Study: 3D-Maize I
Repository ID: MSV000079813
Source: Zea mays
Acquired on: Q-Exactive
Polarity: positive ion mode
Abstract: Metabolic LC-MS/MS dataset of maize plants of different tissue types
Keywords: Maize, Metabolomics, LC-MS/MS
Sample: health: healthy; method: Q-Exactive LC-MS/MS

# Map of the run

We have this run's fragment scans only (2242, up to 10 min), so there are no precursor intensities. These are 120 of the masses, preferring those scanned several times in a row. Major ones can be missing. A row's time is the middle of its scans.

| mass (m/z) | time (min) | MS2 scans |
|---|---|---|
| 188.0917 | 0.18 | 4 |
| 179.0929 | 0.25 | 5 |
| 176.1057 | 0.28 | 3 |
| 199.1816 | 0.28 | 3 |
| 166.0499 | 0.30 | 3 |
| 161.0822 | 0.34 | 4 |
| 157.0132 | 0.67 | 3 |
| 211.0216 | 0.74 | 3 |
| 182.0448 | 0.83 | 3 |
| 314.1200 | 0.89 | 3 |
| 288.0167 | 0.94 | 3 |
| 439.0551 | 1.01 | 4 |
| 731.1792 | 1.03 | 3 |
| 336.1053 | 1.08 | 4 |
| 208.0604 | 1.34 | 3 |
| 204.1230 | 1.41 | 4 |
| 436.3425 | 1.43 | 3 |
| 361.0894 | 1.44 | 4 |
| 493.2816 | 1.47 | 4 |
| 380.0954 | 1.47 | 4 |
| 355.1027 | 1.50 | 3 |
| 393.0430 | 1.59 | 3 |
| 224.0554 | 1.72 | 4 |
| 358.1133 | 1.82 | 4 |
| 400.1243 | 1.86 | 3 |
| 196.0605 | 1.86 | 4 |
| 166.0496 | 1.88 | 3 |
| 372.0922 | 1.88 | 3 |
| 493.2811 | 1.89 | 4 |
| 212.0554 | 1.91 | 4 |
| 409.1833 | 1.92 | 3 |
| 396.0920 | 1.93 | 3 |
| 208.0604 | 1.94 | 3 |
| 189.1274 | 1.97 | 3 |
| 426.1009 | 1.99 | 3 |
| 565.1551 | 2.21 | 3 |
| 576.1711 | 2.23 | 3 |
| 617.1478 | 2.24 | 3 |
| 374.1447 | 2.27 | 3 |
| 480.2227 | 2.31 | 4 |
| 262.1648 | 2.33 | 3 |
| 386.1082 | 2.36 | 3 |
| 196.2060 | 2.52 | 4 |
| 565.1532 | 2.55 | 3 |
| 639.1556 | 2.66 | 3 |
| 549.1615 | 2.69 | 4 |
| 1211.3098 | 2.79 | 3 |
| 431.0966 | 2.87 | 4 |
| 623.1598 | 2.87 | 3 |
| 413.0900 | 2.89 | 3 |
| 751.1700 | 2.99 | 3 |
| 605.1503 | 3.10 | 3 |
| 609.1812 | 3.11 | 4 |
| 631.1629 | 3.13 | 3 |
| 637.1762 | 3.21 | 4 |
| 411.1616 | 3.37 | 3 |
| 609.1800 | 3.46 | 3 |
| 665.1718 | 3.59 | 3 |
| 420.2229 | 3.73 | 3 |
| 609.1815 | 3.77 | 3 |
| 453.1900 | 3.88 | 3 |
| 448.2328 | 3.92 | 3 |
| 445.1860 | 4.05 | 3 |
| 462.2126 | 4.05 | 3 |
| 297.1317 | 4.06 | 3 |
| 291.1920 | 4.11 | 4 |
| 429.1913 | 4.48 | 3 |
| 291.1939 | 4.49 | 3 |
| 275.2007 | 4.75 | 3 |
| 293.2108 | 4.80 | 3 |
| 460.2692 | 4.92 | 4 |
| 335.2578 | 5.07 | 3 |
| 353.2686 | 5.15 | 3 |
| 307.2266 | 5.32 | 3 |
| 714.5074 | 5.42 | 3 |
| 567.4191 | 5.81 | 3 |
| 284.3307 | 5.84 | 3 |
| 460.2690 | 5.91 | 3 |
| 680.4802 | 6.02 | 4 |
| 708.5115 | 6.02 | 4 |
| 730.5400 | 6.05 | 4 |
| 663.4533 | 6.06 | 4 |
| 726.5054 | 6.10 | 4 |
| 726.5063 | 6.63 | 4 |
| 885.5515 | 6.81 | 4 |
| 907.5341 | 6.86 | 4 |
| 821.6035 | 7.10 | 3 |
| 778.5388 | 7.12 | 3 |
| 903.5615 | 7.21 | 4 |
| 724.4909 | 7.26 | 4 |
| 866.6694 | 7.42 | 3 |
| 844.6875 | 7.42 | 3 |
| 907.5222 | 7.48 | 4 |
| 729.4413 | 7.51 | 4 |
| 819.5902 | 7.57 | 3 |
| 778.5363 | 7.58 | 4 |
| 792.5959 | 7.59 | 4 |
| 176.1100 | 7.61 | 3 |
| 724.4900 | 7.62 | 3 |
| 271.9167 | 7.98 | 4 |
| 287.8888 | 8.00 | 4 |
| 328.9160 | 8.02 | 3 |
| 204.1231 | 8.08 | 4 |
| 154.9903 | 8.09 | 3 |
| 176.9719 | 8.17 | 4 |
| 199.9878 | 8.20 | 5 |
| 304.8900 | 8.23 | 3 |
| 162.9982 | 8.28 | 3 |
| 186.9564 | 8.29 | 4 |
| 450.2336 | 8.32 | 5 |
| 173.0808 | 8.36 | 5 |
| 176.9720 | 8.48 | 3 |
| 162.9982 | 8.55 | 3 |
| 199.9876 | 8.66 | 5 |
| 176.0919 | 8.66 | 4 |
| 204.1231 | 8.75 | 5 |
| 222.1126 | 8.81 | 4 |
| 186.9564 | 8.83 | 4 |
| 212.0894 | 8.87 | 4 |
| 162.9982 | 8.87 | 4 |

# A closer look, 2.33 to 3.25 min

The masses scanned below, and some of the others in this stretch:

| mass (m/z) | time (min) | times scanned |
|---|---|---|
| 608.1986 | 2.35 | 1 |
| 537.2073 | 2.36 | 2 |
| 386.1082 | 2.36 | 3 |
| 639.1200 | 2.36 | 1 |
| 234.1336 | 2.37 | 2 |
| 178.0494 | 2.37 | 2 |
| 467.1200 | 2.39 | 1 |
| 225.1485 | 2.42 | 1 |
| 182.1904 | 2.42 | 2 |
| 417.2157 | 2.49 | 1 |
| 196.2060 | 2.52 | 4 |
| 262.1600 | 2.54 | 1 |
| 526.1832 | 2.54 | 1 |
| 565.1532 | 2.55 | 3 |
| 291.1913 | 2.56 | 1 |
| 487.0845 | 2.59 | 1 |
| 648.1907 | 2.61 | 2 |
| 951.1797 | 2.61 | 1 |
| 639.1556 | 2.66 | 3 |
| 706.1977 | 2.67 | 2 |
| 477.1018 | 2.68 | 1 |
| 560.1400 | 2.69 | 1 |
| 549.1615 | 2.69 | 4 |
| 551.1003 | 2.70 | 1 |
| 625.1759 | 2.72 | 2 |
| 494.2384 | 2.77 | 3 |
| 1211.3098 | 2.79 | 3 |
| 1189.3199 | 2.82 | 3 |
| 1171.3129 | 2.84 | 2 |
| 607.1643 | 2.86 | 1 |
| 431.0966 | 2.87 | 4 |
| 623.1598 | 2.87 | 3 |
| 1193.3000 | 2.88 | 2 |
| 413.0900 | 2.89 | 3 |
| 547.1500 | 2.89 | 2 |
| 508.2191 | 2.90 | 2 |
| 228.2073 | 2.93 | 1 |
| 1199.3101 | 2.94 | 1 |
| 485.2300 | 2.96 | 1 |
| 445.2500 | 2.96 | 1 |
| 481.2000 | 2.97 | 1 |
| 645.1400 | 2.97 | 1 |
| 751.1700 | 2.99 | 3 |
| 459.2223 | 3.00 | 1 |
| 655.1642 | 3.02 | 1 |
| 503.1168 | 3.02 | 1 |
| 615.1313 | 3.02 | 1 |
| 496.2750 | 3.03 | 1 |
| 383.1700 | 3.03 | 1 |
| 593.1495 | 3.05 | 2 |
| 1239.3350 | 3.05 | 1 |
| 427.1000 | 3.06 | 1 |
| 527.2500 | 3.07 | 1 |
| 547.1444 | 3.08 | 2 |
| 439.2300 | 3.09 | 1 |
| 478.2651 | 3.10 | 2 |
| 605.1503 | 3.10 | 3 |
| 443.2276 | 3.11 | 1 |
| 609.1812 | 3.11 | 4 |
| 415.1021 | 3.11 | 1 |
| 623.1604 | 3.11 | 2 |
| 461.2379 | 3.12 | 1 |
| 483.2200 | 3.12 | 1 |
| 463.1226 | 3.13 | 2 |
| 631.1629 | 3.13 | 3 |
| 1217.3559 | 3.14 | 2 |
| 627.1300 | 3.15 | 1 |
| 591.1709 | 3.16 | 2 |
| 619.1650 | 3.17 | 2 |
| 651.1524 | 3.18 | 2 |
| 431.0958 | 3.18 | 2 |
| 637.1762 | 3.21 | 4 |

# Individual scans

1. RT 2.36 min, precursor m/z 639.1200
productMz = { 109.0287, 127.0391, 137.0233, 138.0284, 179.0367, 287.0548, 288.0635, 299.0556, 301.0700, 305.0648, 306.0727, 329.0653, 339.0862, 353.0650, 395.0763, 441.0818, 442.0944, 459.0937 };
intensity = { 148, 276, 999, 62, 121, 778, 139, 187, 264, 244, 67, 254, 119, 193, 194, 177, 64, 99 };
Likely formula C27H26O18 ([M+H]+, ion C27H27O18+).
Peak formulas, by exact mass:
  109.0287 C6H5O2+
  127.0391 C6H7O3+
  137.0233 C7H5O3+
  287.0548 C15H11O6+
  288.0635 C15H12O6+•
  299.0556 C16H11O6+
  301.0700 C16H13O6+
  305.0648 C15H13O7+
  329.0653 C17H13O7+
  339.0862 C19H15O6+
  353.0650 C19H13O7+
  395.0763 C21H15O8+
  441.0818 C22H17O10+
  459.0937 C22H19O11+
Possible structures for C27H26O18 [M+H]+ (probability):
  O=C(O)CC(=O)OCC1OC(OC2=C(c3ccc(O)c(O)c3)OC3C=C(O)C=C(O)C3C2=O)C(O)C(OC(=O)CC(=O)O)C1O (in silico) (10%)
  O=C(O)CC(=O)OCC1OC(OC2=C(c3ccc(O)c(O)c3)OC3C=C(O)C=C(O)C3C2=O)C(O)C(O)C1OC(=O)CC(=O)O (in silico) (5%)
  something else (85%)

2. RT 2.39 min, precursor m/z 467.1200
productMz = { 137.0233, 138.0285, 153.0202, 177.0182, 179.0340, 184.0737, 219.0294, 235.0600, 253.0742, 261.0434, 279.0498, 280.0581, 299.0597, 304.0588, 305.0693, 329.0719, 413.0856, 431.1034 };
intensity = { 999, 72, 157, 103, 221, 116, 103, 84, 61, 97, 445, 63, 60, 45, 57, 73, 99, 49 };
Likely formula C21H22O12 ([M+H]+, ion C21H23O12+).
Peak formulas, by exact mass:
  137.0233 C7H5O3+
  177.0182 C9H5O4+
  179.0340 C9H7O4+
  219.0294 C11H7O5+
  235.0600 C12H11O5+
  279.0498 C13H11O7+
  329.0719 C10H17O12+
  413.0856 C21H17O9+ (loss of 3 H2O)

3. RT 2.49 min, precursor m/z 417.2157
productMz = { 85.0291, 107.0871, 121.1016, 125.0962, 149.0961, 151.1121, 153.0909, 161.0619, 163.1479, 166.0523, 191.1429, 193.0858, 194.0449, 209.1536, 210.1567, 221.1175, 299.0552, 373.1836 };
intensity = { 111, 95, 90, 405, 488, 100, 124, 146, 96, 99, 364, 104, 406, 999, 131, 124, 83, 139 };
By mass alone: 163.1479 C12H19+, 151.1121 C10H15O+, 125.0962 C8H13O+, 121.1016 C9H13+, 85.0291 C4H5O2+.

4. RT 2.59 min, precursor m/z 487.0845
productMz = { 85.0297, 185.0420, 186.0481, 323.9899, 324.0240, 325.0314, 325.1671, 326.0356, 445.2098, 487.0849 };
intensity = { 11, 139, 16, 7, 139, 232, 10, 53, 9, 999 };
The ion is C21H20NaO12+. Class: Flavonoids.
Peak formulas, by exact mass:
  185.0420 C6H10NaO5+
  324.0240 C15H9NaO7+•
  325.0314 C15H10NaO7+
  487.0849 precursor

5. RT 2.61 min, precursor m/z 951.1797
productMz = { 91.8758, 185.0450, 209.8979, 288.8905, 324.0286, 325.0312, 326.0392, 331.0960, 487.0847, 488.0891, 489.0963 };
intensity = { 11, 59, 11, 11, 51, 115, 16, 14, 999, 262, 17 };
The ion is C42H40NaO24+. Class: Flavonoids.
Peak formulas, by exact mass:
  185.0450 C8H9O5+
  325.0312 C15H10NaO7+
  487.0847 C21H20NaO12+

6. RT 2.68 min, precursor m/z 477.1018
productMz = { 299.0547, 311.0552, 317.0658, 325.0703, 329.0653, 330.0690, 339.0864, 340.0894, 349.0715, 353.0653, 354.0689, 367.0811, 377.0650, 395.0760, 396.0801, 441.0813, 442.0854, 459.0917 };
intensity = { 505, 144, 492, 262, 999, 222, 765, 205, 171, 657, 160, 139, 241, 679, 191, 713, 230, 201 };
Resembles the [M+H-H2O]+ spectrum of a known compound (O=C1c2c(O)cc(O)cc2OC(c2ccc(O)c(OC3OC(CO)C(O)C(O)C3O)c2)C1O, m/z 449.1078); the precursor differs by +CO. Ion formula C22H21O12+. The link is tentative.
Peak formulas, by exact mass:
  299.0547 C16H11O6+
  311.0552 C17H11O6+
  325.0703 C18H13O6+
  329.0653 C17H13O7+
  339.0864 C19H15O6+
  349.0715 C20H13O6+
  353.0653 C19H13O7+
  367.0811 C20H15O7+
  377.0650 C21H13O7+
  395.0760 C21H15O8+
  441.0813 C22H17O10+ (loss of 2 H2O)
  459.0917 C22H19O11+ (loss of H2O)

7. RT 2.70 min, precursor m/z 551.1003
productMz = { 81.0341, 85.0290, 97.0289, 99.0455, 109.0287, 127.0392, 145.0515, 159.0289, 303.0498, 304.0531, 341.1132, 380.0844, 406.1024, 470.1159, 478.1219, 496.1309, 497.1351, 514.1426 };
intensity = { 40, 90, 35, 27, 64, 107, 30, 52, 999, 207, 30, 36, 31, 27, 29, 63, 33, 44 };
Likely formula C24H22O15 ([M+H]+, ion C24H23O15+). Class: Flavonoids.
Peak formulas, by exact mass:
  81.0341 C5H5O+
  85.0290 C4H5O2+
  109.0287 C6H5O2+
  127.0392 C6H7O3+
  159.0289 C6H7O5+
  303.0498 C15H11O7+

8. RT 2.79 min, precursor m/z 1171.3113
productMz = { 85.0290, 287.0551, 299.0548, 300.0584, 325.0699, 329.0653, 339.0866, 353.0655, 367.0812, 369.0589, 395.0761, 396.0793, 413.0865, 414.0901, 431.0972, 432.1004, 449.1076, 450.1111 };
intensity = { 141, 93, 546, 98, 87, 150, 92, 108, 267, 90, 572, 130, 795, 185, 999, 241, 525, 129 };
The ion is C54H59O29+. Another ion of the same compound would help confirm this.
Peak formulas, by exact mass:
  85.0290 C4H5O2+
  287.0551 C15H11O6+
  299.0548 C16H11O6+
  325.0699 C18H13O6+
  329.0653 C17H13O7+
  339.0866 C19H15O6+
  353.0655 C19H13O7+
  367.0812 C20H15O7+
  395.0761 C21H15O8+
  413.0865 C21H17O9+
  431.0972 C21H19O10+
  449.1076 C21H21O11+

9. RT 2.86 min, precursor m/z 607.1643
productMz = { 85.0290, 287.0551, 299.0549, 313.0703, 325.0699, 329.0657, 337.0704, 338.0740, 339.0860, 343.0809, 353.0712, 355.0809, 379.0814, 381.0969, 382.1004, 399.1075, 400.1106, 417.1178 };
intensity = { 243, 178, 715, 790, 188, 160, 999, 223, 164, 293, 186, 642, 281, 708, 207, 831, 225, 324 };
Likely formula C28H30O15 ([M+H]+, ion C28H31O15+). Class: Flavonoids.
Peak formulas, by exact mass:
  85.0290 C4H5O2+
  287.0551 C15H11O6+
  299.0549 C16H11O6+
  313.0703 C17H13O6+
  325.0699 C18H13O6+
  329.0657 C17H13O7+
  337.0704 C19H13O6+
  339.0860 C19H15O6+
  343.0809 C18H15O7+
  353.0712 C12H17O12+
  355.0809 C19H15O7+
  379.0814 C21H15O7+
  381.0969 C21H17O7+
  399.1075 C21H19O8+
  417.1178 C21H21O9+

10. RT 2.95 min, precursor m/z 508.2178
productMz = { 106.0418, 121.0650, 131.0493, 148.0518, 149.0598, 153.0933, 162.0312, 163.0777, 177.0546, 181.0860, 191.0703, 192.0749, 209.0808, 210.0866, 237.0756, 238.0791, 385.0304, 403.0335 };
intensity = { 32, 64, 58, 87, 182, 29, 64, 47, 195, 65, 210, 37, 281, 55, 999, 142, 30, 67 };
Likely formula C25H30O10 ([M+NH4]+, ion C25H34NO10+).
Peak formulas, by exact mass:
  121.0650 C8H9O+
  131.0493 C9H7O+
  149.0598 C9H9O2+
  177.0546 C10H9O3+
  181.0860 C10H13O3+
  191.0703 C11H11O3+
  209.0808 C11H13O4+
  237.0756 C12H13O5+

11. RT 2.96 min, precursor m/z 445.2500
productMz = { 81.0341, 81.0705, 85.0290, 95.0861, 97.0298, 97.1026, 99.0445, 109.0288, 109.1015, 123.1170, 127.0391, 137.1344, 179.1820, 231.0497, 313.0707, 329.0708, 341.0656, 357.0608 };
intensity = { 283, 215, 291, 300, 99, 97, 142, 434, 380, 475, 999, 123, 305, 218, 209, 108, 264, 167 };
By mass alone: 127.0391 C6H7O3+, 123.1170 C9H15+, 109.1015 C8H13+, 109.0288 C6H5O2+, 99.0445 C5H7O2+, 95.0861 C7H11+, 85.0290 C4H5O2+, 81.0705 C6H9+, 81.0341 C5H5O+.

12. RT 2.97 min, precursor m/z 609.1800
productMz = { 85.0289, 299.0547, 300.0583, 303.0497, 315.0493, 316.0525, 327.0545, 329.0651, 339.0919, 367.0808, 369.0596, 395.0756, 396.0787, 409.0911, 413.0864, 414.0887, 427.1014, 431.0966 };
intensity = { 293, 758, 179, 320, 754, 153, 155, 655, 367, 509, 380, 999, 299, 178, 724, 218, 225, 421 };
The ion is C28H33O15+. Class: Flavonoids.
Peak formulas, by exact mass:
  85.0289 C4H5O2+
  299.0547 C16H11O6+
  303.0497 C15H11O7+
  315.0493 C16H11O7+
  329.0651 C17H13O7+
  339.0919 C12H19O11+
  367.0808 C20H15O7+
  369.0596 C19H13O8+
  413.0864 C21H17O9+
  427.1014 C22H19O9+
  431.0966 C21H19O10+

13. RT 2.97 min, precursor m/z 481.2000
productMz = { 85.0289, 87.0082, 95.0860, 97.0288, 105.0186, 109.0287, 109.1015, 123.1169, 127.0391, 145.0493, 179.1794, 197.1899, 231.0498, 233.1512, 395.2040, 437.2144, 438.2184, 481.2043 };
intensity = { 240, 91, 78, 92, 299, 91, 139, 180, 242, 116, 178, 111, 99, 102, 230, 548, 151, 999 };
By mass alone: 127.0391 C6H7O3+, 123.1169 C9H15+, 109.1015 C8H13+, 109.0287 C6H5O2+, 105.0186 C3H5O4+, 97.0288 C5H5O2+, 95.0860 C7H11+, 87.0082 C3H3O3+, 85.0289 C4H5O2+.

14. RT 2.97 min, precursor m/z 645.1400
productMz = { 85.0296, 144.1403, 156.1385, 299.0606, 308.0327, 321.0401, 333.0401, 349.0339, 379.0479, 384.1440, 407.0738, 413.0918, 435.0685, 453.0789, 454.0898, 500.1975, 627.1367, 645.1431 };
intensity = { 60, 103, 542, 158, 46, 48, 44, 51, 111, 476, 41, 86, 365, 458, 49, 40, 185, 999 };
Likely formula C28H30O16 ([M+Na]+, ion C28H30NaO16+).
Peak formulas, by exact mass:
  299.0606 C9H15O11+
  379.0479 C11H16NaO13+
  384.1440 C18H24O9+•
  407.0738 C20H16NaO8+
  435.0685 C21H16NaO9+
  453.0789 C21H18NaO10+
  645.1431 precursor

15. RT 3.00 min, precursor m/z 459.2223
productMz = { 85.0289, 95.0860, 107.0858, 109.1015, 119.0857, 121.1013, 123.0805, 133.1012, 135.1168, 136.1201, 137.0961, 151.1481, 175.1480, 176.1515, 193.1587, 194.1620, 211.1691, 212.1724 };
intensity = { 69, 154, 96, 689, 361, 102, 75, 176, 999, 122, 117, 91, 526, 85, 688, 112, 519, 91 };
Tentatively CC1=CC(=O)CC(C)(C)C1CCC(C)OC1OC(COC(=O)CC(=O)O)C(O)C(O)C1O or a related isomer (C22H34O10, [M+H]+). Class: Fatty Acyls.
Peak formulas, by exact mass:
  85.0289 C4H5O2+
  95.0860 C7H11+
  107.0858 C8H11+
  109.1015 C8H13+
  119.0857 C9H11+
  121.1013 C9H13+
  123.0805 C8H11O+
  133.1012 C10H13+
  135.1168 C10H15+
  137.0961 C9H13O+
  151.1481 C11H19+
  175.1480 C13H19+
  193.1587 C13H21O+
  211.1691 C13H23O2+

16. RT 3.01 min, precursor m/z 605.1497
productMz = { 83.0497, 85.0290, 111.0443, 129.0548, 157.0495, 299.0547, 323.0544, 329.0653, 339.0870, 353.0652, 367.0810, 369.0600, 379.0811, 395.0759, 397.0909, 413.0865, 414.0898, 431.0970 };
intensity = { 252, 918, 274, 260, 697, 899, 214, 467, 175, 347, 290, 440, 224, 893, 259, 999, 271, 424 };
Likely formula C28H28O15 ([M+H]+, ion C28H29O15+). Class: Flavonoids.
Peak formulas, by exact mass:
  83.0497 C5H7O+
  85.0290 C4H5O2+
  111.0443 C6H7O2+
  129.0548 C6H9O3+
  157.0495 C7H9O4+
  299.0547 C16H11O6+
  323.0544 C18H11O6+
  329.0653 C17H13O7+
  339.0870 C19H15O6+
  353.0652 C19H13O7+
  367.0810 C20H15O7+
  369.0600 C19H13O8+
  379.0811 C21H15O7+
  395.0759 C21H15O8+
  397.0909 C21H17O8+
  413.0865 C21H17O9+
  431.0970 C21H19O10+

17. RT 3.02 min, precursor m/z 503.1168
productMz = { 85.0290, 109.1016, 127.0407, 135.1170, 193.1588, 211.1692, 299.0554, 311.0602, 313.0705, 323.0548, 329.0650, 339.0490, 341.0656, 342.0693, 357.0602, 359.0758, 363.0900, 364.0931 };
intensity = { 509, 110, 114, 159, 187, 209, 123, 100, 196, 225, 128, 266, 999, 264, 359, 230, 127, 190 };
Tentative composition C24H23O12+.
Peak formulas, by exact mass:
  85.0290 C4H5O2+
  109.1016 C8H13+
  135.1170 C10H15+
  299.0554 C16H11O6+
  311.0602 C10H15O11+
  313.0705 C17H13O6+
  323.0548 C18H11O6+
  329.0650 C17H13O7+
  341.0656 C18H13O7+
  357.0602 C18H13O8+
  359.0758 C18H15O8+

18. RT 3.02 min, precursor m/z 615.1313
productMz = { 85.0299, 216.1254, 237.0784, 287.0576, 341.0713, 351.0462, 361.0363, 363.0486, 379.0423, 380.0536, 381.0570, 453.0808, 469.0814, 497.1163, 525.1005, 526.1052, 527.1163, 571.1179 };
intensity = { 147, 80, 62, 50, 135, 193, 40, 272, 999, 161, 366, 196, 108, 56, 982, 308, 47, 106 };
The ion is C27H28NaO15+. Another ion of the same compound would help confirm this.
Peak formulas, by exact mass:
  363.0486 C18H12NaO7+
  379.0423 C18H12NaO8+
  380.0536 C20H12O8+•
  453.0808 C21H18NaO10+
  525.1005 C24H22NaO12+ (loss of C3H6O3)
  527.1163 C24H24NaO12+ (loss of C3H4O3)

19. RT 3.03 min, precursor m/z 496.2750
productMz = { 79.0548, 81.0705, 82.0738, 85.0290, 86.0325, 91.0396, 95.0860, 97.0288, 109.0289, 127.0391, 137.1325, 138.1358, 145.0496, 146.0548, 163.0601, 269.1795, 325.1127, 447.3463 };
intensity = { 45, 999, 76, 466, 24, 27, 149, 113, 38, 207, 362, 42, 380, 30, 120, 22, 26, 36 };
Tentatively Jasminoside N, CC(C)=CCCC(C)=CCOC1OC(COC2OC(CO)C(O)C(O)C2O)C(O)C(O)C1O or a related isomer (C22H38O11, [M+NH4]+). Class: Prenol lipids.
Peak formulas, by exact mass:
  79.0548 C6H7+
  81.0705 C6H9+
  85.0290 C4H5O2+
  95.0860 C7H11+
  97.0288 C5H5O2+
  127.0391 C6H7O3+
  137.1325 C10H17+
  145.0496 C6H9O4+
  163.0601 C6H11O5+
Possible structures for C22H38O11 [M+NH4]+ (probability):
  Jasminoside N, CC(C)=CCCC(C)=CCOC1OC(COC2OC(CO)C(O)C(O)C2O)C(O)C(O)C1O (12%)
  C=CC(C)(CCC=C(C)C)OC1OC(CO)C(OC2OC(CO)C(O)C(O)C2O)C(O)C1O (9%)
  CC(C)=CCCC(C)=CCOC1OC(CO)C(OC2OC(CO)C(O)C(O)C2O)C(O)C1O (6%)
  C=CC(C)(CCC=C(C)C)OC1OC(COC2OC(CO)C(O)C(O)C2O)C(O)C(O)C1O (in silico) (3%)
  something else (70%)

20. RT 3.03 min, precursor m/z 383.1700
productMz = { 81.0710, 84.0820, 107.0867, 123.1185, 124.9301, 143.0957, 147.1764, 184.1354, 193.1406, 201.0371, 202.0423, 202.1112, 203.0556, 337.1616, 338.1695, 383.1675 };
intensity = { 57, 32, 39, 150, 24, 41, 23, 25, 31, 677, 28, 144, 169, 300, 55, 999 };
Likely formula C17H28O8 ([M+Na]+, ion C17H28NaO8+).
Peak formulas, by exact mass:
  81.0710 C6H9+
  107.0867 C8H11+
  201.0371 C6H10NaO6+
  203.0556 C8H11O6+
  337.1616 C16H26NaO6+ (loss of CH2O2)
  383.1675 precursor

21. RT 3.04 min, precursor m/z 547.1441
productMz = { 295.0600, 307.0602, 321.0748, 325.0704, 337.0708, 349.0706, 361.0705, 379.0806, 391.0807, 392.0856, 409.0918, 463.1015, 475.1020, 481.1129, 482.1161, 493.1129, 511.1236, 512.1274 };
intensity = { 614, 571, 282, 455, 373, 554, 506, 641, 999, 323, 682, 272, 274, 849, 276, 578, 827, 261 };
The ion is C26H27O13+. Class: Flavonoids.
Peak formulas, by exact mass:
  295.0600 C17H11O5+
  307.0602 C18H11O5+
  325.0704 C18H13O6+
  337.0708 C19H13O6+
  349.0706 C20H13O6+
  379.0806 C21H15O7+
  409.0918 C22H17O8+
  463.1015 C25H19O9+
  475.1020 C26H19O9+
  481.1129 C25H21O10+
  493.1129 C26H21O10+ (loss of 3 H2O)
  511.1236 C26H23O11+ (loss of 2 H2O)

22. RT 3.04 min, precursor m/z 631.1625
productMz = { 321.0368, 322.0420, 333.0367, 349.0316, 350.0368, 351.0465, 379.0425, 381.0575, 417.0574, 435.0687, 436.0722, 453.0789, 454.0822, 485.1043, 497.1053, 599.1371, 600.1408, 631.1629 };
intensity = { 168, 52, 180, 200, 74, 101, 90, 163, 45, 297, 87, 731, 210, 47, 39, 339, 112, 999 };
Tentatively COc1cc2oc(-c3ccc(O)c(O)c3)cc(=O)c2c(O)c1C1OC(CO)C(O)C(O)C1OC1OC(C)C(O)C(O)C1O or a related isomer (C28H32O15, [M+Na]+).
Peak formulas, by exact mass:
  321.0368 C16H10NaO6+
  333.0367 C17H10NaO6+
  349.0316 C17H10NaO7+
  379.0425 C18H12NaO8+
  381.0575 C18H14NaO8+
  435.0687 C21H16NaO9+
  453.0789 C21H18NaO10+
  485.1043 C22H22NaO11+
  497.1053 C23H22NaO11+
  599.1371 C27H28NaO14+ (loss of CH4O)
  631.1629 precursor

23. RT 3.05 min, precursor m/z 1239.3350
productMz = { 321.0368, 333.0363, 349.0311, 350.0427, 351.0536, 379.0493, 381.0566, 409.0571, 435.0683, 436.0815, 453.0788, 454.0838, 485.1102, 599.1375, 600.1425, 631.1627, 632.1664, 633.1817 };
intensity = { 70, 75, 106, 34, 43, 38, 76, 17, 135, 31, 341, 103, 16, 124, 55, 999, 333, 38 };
Comes out with scan 22, and together they fit one molecule, C28H32O15, as [M+Na]+ there and [2M+Na]+ here. So this ion is probably C56H64NaO30+.

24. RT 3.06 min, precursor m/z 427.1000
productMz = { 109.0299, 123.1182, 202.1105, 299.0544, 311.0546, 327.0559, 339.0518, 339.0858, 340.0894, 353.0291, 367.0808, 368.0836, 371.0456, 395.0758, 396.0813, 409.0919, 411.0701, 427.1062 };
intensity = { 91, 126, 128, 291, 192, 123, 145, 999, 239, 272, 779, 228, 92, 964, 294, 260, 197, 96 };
Tentative composition C22H19O9+. Possibly formed in the source.
Peak formulas, by exact mass:
  299.0544 C16H11O6+
  311.0546 C17H11O6+
  339.0518 C18H11O7+ (loss of C4H8O2)
  339.0858 C19H15O6+ (loss of C3H4O3)
  367.0808 C20H15O7+ (loss of C2H4O2)
  395.0758 C21H15O8+ (loss of CH4O)
  409.0919 C22H17O8+ (loss of H2O)
  411.0701 C21H15O9+ (loss of CH4)
  427.1062 precursor

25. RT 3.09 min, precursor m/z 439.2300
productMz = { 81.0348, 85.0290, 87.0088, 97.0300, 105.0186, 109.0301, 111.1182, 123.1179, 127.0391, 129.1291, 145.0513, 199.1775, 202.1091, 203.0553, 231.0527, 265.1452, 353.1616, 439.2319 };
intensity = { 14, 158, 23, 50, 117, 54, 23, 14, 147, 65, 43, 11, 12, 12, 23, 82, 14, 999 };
Tentative composition C21H36NaO8+.
Peak formulas, by exact mass:
  85.0290 C4H5O2+
  87.0088 C3H3O3+
  105.0186 C3H5O4+
  123.1179 C9H15+
  127.0391 C6H7O3+
  203.0553 C8H11O6+
  265.1452 C15H21O4+
  439.2319 precursor

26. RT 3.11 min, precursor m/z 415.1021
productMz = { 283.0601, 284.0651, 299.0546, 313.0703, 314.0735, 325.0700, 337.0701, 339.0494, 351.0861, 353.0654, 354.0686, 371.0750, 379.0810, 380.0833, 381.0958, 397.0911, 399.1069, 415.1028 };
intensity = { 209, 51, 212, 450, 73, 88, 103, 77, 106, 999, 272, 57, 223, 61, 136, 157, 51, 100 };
Likely formula C21H18O9 ([M+H]+, ion C21H19O9+). Class: Flavonoids.
Peak formulas, by exact mass:
  283.0601 C16H11O5+
  299.0546 C16H11O6+
  313.0703 C17H13O6+
  325.0700 C18H13O6+ (loss of C3H6O3)
  337.0701 C19H13O6+ (loss of C2H6O3)
  339.0494 C18H11O7+ (loss of C3H8O2)
  351.0861 C20H15O6+ (loss of CH2O2 + H2O)
  353.0654 C19H13O7+ (loss of C2H6O2)
  379.0810 C21H15O7+ (loss of 2 H2O)
  397.0911 C21H17O8+ (loss of H2O)
  415.1028 precursor
Possible structures for C21H18O9 [M+H]+ (probability):
  CC1OC(c2c(O)cc(O)c3c(=O)cc(-c4ccc(O)c(O)c4)oc23)CC(=O)C1O (10%)
  something else (90%)

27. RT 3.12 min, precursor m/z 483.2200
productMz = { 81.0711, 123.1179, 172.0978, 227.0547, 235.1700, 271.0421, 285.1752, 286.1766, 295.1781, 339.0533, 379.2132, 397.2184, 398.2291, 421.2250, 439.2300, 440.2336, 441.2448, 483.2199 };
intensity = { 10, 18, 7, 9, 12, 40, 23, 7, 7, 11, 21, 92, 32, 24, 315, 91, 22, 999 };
Likely formula C22H36O10 ([M+Na]+, ion C22H36NaO10+).
Peak formulas, by exact mass:
  123.1179 C9H15+
  271.0421 C9H12NaO8+
  379.2132 C21H31O6+
  439.2300 C21H36NaO8+ (loss of CO2)
  483.2199 precursor

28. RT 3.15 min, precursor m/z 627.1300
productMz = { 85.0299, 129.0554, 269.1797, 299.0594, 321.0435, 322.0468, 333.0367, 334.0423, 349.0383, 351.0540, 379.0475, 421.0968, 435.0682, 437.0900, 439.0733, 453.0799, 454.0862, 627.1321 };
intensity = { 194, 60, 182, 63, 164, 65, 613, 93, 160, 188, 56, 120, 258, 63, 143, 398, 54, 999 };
Elutes with scan 16, and the two masses fit one molecule, C28H28O15, as [M+H]+ there and [M+Na]+ here. That would make the ion C28H28NaO15+.
Peak formulas, by exact mass:
  129.0554 C6H9O3+
  299.0594 C7H16NaO11+
  321.0435 C9H14NaO11+
  333.0367 C17H10NaO6+
  349.0383 C10H14NaO12+
  351.0540 C10H16NaO12+
  435.0682 C21H16NaO9+
  439.0733 C15H19O15+
  453.0799 C21H18NaO10+
  627.1321 precursor

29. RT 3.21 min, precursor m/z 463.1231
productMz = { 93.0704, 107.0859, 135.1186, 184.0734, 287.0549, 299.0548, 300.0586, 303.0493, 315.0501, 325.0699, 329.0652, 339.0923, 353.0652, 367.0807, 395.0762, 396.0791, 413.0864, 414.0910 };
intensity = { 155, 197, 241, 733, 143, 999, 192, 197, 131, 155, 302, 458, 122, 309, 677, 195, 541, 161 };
By mass alone: 107.0859 C8H11+, 93.0704 C7H9+.

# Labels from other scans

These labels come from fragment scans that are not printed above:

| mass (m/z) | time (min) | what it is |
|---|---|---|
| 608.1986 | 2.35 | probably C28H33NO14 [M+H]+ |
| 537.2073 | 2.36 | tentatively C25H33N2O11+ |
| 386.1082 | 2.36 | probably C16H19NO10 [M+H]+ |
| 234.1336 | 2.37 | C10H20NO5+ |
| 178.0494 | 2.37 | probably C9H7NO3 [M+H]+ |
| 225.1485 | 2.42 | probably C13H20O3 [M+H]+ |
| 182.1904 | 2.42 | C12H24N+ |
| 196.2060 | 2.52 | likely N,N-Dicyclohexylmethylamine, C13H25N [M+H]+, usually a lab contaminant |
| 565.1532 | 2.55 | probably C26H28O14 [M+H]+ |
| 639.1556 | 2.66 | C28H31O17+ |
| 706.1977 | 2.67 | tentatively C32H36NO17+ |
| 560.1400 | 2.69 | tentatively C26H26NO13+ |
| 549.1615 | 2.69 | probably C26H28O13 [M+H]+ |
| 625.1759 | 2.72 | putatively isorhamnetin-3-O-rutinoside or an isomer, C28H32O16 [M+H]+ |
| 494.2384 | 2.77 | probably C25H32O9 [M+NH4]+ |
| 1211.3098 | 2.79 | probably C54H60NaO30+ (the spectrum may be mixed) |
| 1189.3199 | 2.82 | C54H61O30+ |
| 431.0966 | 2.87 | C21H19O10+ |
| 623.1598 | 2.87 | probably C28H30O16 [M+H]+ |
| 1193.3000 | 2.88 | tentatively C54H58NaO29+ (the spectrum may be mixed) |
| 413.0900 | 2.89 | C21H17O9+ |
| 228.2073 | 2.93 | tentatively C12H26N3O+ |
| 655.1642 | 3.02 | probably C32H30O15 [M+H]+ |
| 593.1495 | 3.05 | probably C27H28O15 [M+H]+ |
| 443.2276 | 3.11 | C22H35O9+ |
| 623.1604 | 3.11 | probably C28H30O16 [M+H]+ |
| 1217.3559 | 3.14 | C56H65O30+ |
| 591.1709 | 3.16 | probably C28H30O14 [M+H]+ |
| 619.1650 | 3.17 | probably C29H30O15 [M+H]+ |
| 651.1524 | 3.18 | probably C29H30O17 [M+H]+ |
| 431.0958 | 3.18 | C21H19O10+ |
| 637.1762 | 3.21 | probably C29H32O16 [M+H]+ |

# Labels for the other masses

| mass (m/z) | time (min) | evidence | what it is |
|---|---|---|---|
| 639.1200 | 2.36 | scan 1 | probably C27H26O18 [M+H]+ |
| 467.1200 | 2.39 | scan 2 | probably C21H22O12 [M+H]+ |
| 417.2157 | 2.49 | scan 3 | unknown |
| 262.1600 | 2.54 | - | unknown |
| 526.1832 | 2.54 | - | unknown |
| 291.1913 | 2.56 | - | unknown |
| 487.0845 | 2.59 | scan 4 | C21H20NaO12+ |
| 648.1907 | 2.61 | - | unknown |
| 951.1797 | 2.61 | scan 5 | C42H40NaO24+ |
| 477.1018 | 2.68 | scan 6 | C22H21O12+ |
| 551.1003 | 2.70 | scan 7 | probably C24H22O15 [M+H]+ |
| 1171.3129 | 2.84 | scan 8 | probably C54H59O29+ |
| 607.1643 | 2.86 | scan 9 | probably C28H30O15 [M+H]+ |
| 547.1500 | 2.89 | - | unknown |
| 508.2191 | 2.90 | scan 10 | probably C25H30O10 [M+NH4]+ |
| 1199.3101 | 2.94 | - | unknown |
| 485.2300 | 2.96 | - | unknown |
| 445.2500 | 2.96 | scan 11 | unknown |
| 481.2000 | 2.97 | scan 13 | unknown |
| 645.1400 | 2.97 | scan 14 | probably C28H30O16 [M+Na]+ |
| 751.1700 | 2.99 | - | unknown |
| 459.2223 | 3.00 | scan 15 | tentatively CC1=CC(=O)CC(C)(C)C1CCC(C)OC1OC(COC(=O)CC(=O)O)C(O)C(O)C1O or an isomer, C22H34O10 [M+H]+ |
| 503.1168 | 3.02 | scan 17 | tentatively C24H23O12+ |
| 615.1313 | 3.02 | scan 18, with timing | probably [M+Na]+ of the molecule that gives 593.1495 (C27H28O15) |
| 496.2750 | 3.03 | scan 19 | tentatively Jasminoside N or an isomer, C22H38O11 [M+NH4]+ |
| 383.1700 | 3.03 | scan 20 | probably C17H28O8 [M+Na]+ |
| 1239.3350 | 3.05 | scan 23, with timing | probably [2M+Na]+ of the molecule that gives 631.1629 (C28H32O15) |
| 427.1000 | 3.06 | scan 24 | tentatively C22H19O9+ |
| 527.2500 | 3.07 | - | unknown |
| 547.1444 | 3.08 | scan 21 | C26H27O13+ |
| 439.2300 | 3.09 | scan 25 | tentatively C21H36NaO8+ |
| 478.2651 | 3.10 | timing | probably [M+NH4]+ of the molecule that gives 483.2200 (C22H36O10) |
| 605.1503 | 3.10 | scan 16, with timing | probably [M+H-H2O]+ of the molecule that gives 623.1604 (C28H30O16) |
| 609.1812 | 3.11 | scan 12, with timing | probably [M+H]+ of the molecule that gives 631.1629 (C28H32O15) |
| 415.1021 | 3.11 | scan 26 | probably C21H18O9 [M+H]+ |
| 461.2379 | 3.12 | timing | probably [M+H]+ of the molecule that gives 483.2200 (C22H36O10) |
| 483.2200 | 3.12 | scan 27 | probably C22H36O10 [M+Na]+ |
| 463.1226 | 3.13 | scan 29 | unknown |
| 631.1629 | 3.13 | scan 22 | tentatively COc1cc2oc(-c3ccc(O)c(O)c3)cc(=O)c2c(O)c1C1OC(CO)C(O)C(O)C1OC1OC(C)C(O)C(O)C1O or an isomer, C28H32O15 [M+Na]+ |
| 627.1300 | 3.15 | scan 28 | tentatively C28H28NaO15+ |

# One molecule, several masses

- At 3.05 min, 2 masses probably come from one molecule, C27H28O15: 593.1495 [M+H]+ and 615.1313 [M+Na]+.
- At 3.11 min, 2 masses probably come from one molecule, C28H30O16: 623.1604 [M+H]+ and 605.1503 [M+H-H2O]+.
- At 3.12 min, 3 masses probably come from one molecule, C22H36O10: 483.2200 [M+Na]+, 461.2379 [M+H]+ and 478.2651 [M+NH4]+.
- At 3.13 min, 3 masses probably come from one molecule, tentatively COc1cc2oc(-c3ccc(O)c(O)c3)cc(=O)c2c(O)c1C1OC(CO)C(O)C(O)C1OC1OC(C)C(O)C(O)C1O or an isomer (C28H32O15): 631.1629 [M+Na]+, 609.1812 [M+H]+ and 1239.3350 [2M+Na]+.